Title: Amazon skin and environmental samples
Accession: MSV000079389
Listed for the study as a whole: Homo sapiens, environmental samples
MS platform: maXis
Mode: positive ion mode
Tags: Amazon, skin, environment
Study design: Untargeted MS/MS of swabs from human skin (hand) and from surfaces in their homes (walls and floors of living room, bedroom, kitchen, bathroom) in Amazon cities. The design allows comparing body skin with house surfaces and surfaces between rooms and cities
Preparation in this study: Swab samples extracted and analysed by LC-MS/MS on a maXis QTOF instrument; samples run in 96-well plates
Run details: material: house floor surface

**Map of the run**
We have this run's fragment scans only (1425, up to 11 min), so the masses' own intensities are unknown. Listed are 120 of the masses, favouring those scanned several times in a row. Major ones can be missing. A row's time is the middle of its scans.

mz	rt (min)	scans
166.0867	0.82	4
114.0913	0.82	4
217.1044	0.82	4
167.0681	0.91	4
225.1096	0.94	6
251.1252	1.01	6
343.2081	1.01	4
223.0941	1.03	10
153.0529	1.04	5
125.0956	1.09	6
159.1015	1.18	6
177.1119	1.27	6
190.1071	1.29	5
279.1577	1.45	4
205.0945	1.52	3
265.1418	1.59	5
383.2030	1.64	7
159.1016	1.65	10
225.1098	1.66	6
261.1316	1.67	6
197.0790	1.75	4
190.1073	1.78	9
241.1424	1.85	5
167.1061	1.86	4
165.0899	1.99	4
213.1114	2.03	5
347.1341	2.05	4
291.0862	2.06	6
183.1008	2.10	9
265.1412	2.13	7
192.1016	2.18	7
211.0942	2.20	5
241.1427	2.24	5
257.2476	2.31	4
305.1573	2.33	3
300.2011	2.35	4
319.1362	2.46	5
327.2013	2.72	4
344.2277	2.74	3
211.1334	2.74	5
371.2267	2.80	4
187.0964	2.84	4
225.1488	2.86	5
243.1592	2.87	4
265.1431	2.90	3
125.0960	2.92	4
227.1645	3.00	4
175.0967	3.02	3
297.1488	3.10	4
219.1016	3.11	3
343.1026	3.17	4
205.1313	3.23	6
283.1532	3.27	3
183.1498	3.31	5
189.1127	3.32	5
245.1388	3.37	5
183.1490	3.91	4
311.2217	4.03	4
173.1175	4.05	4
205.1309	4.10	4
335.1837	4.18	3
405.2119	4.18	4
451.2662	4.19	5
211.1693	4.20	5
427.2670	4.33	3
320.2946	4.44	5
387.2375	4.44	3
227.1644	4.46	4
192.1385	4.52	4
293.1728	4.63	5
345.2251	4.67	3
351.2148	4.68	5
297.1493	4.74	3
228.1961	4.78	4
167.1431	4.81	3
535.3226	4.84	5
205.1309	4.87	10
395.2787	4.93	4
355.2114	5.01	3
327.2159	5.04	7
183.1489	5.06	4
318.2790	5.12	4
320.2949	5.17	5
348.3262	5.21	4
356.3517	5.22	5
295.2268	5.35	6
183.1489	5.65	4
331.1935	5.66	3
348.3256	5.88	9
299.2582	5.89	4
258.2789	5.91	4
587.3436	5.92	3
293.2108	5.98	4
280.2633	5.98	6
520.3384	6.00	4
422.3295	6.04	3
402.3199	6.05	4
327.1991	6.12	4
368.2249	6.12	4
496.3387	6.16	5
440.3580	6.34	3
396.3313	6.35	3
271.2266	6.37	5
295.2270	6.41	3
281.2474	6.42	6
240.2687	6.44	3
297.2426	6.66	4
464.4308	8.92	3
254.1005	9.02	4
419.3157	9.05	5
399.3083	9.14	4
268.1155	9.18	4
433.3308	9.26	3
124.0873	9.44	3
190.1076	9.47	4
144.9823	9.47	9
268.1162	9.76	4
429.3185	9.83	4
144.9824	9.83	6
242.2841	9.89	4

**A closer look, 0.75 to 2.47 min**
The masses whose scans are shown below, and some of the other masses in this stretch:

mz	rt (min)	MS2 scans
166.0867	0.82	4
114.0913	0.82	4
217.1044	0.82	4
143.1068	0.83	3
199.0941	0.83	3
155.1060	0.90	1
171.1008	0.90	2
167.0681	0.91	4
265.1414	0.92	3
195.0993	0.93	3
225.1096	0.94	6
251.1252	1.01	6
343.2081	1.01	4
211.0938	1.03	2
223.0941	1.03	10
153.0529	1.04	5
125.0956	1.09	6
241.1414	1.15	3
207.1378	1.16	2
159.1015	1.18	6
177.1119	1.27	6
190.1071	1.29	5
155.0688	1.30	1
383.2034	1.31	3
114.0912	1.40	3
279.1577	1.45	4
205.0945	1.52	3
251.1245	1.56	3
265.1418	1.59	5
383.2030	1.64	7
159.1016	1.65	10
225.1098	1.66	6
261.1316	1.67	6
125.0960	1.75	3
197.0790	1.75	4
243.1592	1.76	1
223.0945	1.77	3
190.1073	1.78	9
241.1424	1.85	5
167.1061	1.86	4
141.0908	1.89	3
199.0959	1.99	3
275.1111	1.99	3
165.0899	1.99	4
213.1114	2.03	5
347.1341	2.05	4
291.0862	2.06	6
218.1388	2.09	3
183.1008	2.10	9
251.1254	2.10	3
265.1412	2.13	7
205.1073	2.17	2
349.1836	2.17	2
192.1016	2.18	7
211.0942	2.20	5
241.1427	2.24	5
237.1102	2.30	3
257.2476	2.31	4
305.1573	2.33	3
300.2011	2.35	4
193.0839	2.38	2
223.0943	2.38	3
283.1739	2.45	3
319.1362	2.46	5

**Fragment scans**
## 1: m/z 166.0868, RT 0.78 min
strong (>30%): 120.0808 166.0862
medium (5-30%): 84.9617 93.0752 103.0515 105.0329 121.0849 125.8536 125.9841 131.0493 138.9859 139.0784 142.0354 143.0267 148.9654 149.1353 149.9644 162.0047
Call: Precursor loses CH2O2 to 120.0808. Likely formula C9H11NO2 ([M+H]+, ion C9H12NO2+).
Ranked candidates: Cinnamic acid, O=C(O)C=Cc1ccccc1 as [M+NH4]+, p=0.09; Phenylalanine, NC(Cc1ccccc1)C(=O)O as [M+H]+, p=0.08; other, p=0.83

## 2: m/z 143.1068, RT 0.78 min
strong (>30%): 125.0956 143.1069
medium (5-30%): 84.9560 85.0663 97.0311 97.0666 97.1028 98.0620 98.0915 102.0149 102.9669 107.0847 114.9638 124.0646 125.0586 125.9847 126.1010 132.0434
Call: Precursor loses H2O to 125.0956, 2 H2O to 107.0847. Ion formula C8H15O2+; adduct and structure open.

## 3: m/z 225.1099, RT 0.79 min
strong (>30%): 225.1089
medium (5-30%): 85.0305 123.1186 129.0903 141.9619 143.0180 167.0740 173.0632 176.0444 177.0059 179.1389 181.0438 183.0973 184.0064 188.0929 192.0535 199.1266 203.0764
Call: Tentative composition C10H18NaO4+. This spectrum alone may not be enough to confirm it. Some main peaks are unassigned, so the spectrum may be mixed.

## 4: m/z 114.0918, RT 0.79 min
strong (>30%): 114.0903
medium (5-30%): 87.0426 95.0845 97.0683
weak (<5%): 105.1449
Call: Ion formula C6H12NO+; adduct and structure open. This scan alone may not settle the call.

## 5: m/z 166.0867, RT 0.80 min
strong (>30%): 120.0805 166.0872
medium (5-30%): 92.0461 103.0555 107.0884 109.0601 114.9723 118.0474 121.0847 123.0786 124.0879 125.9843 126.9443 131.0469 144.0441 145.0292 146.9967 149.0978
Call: Precursor loses CH2O2 to 120.0805. Likely formula C9H11NO2 ([M+H]+, ion C9H12NO2+).
Ranked candidates: Phenylalanine, NC(Cc1ccccc1)C(=O)O as [M+H]+, p=0.09; Cinnamic acid, O=C(O)C=Cc1ccccc1 as [M+NH4]+, p=0.07; other, p=0.84

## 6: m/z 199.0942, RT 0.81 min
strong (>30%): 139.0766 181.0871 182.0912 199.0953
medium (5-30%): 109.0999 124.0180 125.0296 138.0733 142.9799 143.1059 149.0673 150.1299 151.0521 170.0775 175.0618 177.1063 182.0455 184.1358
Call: Tentative composition C8H16NaO4+. This ion alone may not settle the call. Some main peaks are unassigned, so the spectrum may be mixed.

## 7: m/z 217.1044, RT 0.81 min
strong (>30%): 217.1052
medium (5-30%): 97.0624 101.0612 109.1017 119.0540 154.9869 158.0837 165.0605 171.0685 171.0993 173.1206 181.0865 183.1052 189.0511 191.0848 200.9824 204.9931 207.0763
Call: Precursor loses CH2O2 to 171.0993.

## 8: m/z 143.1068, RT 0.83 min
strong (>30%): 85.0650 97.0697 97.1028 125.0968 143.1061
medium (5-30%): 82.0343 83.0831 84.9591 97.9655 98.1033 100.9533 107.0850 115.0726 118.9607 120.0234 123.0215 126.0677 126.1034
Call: Precursor loses H2O to 125.0968, 2 H2O to 107.0850. Fragment formulas: 125.0968 C8H13O+, 107.0850 C8H11+, 85.0650 C5H9O+. Ion formula C8H15O2+; adduct and structure open.

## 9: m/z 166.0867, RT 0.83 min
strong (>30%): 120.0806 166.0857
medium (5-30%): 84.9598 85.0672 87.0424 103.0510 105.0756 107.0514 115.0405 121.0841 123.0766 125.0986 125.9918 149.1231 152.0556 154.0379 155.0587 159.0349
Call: Precursor loses CH2O2 to 120.0806. Likely formula C9H11NO2 ([M+H]+, ion C9H12NO2+).

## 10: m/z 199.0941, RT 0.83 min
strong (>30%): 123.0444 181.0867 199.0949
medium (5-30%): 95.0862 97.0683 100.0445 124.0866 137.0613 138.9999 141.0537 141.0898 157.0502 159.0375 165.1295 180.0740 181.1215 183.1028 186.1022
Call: Tentative composition C8H16NaO4+. This ion alone may not settle the call.

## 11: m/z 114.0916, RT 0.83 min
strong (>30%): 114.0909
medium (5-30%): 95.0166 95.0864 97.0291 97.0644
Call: Precursor loses NH3 to 97.0644. Ion formula C6H12NO+; adduct and structure open.

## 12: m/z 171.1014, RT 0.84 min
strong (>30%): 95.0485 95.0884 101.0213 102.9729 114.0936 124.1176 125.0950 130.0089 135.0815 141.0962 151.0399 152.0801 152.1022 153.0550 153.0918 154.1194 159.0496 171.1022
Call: Precursor loses H2O to 153.0918, CH2O2 to 125.0950. Ion formula C9H15O3+; adduct and structure open. Some main peaks are unassigned, so the spectrum may be mixed.

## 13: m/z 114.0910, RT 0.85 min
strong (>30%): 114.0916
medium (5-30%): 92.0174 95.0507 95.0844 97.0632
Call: Precursor loses NH3 to 97.0632. Ion formula C6H12NO+; adduct and structure open. This scan alone may not settle the call.

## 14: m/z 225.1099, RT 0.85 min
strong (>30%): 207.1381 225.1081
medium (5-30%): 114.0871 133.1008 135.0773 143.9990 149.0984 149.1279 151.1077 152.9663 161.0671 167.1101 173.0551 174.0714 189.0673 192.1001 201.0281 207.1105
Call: Tentative composition C10H18NaO4+. This spectrum alone may not be enough to confirm it. Some main peaks are unassigned, so the spectrum may be mixed.

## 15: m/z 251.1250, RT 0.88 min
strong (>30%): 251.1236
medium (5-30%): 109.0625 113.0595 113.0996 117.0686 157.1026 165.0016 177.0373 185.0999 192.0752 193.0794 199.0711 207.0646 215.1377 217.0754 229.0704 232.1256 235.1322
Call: Tentative composition C12H20NaO4+. This scan alone may not settle the call.

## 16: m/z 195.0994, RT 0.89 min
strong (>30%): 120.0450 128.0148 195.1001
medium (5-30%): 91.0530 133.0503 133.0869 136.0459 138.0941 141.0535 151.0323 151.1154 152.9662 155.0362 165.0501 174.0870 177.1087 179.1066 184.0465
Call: Tentative composition C9H16NaO3+. This ion alone may not settle the call. Some main peaks are unassigned, so the spectrum may be mixed.

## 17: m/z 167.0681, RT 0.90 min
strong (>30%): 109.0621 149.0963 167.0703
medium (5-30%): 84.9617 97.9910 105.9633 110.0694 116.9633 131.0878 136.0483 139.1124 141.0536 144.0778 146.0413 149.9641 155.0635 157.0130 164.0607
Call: Not annotated.

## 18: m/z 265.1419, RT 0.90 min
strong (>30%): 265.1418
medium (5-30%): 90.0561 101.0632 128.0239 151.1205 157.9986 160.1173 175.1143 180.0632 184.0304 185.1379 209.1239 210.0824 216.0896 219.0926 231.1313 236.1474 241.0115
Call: Tentative composition C15H21O4+. This spectrum alone may not be enough to confirm it. Some main peaks are unassigned, so the spectrum may be mixed.

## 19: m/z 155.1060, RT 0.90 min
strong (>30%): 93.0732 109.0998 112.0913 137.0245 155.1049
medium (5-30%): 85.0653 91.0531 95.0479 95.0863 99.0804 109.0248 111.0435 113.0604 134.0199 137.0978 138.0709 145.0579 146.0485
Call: Precursor loses CH2O2 to 109.0998. By mass alone: 113.0604 C6H9O2+, 95.0863 C7H11+, 85.0653 C5H9O+.

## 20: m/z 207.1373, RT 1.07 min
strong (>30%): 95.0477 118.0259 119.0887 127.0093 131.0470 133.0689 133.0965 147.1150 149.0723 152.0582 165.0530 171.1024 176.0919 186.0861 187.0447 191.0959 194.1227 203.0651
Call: Precursor loses C2H4O2 to 147.1150.

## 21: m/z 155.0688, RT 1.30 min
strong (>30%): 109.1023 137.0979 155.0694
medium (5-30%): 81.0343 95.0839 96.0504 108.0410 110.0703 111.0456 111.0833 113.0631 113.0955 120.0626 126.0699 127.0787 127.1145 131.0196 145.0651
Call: By mass alone: 81.0343 C5H5O+.

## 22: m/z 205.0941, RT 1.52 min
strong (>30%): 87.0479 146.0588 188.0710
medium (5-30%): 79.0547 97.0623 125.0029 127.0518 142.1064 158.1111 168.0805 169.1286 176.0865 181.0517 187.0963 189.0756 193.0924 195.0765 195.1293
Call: By mass alone: 79.0547 C6H7+.

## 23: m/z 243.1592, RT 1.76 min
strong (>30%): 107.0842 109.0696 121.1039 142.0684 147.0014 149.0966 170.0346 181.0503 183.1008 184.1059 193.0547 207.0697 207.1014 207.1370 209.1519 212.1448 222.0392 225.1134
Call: Precursor loses 2 H2O to 207.1370. Assigned ions: 207.1370 C13H19O2+, 183.1008 C10H15O3+. Tentative composition C13H23O4+. Some main peaks are unassigned, so the spectrum may be mixed.

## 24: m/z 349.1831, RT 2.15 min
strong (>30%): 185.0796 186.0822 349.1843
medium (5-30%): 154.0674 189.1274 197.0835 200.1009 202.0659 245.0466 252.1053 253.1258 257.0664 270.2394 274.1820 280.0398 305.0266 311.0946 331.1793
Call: Tentative composition C14H30NaO8+. This ion alone may not settle the call. Some main peaks are unassigned, so the spectrum may be mixed.

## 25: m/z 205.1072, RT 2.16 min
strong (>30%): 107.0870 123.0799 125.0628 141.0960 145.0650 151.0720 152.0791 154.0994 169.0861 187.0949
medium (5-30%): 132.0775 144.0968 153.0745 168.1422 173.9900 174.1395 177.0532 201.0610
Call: Precursor loses 2 H2O to 169.0861. Tentative composition C9H17O5+.

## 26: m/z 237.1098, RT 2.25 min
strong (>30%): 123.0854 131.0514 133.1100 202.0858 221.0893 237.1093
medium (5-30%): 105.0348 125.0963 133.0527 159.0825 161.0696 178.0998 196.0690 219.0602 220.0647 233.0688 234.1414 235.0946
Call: No annotation.

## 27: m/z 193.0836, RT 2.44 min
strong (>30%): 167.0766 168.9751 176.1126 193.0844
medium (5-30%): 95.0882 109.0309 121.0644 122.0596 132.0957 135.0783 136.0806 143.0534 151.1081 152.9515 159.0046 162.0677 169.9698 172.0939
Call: Ion formula C9H14NaO3+; adduct and structure open. This ion alone may not settle the call.

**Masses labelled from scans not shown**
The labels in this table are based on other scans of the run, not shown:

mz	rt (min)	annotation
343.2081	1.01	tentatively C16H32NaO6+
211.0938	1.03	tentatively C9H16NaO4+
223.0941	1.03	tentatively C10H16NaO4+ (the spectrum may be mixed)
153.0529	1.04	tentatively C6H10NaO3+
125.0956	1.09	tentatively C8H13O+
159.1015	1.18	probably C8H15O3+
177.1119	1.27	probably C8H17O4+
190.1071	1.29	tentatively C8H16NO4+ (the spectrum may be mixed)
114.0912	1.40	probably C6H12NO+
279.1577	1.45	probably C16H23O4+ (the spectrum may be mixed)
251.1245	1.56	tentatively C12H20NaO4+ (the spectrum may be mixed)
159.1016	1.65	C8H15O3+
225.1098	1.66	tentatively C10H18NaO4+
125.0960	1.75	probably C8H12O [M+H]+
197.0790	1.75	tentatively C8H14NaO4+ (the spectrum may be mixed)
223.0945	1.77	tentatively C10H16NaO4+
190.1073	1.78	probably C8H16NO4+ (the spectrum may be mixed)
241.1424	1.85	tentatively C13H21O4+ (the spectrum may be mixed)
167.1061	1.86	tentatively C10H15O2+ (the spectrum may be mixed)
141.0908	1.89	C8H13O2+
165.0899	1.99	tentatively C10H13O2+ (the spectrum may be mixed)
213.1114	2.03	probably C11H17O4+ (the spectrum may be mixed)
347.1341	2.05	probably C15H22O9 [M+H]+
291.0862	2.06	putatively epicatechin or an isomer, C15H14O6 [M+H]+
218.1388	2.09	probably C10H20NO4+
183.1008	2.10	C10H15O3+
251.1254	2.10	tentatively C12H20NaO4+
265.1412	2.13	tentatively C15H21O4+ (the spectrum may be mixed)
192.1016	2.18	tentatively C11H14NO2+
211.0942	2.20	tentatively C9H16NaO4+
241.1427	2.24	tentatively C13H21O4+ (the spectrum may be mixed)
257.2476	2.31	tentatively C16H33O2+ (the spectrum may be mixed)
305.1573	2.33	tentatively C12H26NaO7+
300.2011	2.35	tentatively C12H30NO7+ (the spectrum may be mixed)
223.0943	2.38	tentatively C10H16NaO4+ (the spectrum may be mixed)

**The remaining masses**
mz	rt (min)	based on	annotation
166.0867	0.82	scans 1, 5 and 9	probably C9H11NO2 [M+H]+
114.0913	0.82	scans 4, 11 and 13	probably C6H12NO+
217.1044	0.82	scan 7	unassigned
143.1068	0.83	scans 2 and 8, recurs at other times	probably C8H15O2+ (perhaps background, or a peak's tail)
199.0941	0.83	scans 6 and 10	tentatively C8H16NaO4+ (the spectrum may be mixed)
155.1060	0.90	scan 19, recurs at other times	unassigned (perhaps background, or a peak's tail)
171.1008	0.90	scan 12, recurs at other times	probably C9H15O3+ (the spectrum may be mixed) (perhaps background, or a peak's tail)
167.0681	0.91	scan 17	unassigned
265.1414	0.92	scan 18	tentatively C15H21O4+ (the spectrum may be mixed)
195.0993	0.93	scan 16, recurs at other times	tentatively C9H16NaO3+ (the spectrum may be mixed) (perhaps background, or a peak's tail)
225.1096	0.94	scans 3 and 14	tentatively C10H18NaO4+ (the spectrum may be mixed)
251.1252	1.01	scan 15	tentatively C12H20NaO4+
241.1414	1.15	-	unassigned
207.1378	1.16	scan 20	unassigned
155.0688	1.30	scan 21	unassigned
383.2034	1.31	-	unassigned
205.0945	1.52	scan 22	unassigned
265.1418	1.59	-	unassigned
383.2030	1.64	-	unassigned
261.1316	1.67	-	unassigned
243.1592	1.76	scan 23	tentatively C13H23O4+ (the spectrum may be mixed)
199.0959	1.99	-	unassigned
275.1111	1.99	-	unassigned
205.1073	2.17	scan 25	tentatively C9H17O5+
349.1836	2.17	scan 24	tentatively C14H30NaO8+ (the spectrum may be mixed)
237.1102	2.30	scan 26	unassigned
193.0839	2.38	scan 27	probably C9H14NaO3+
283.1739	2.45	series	likely an ethoxylated polymer, one of a series with steps of C2H4O
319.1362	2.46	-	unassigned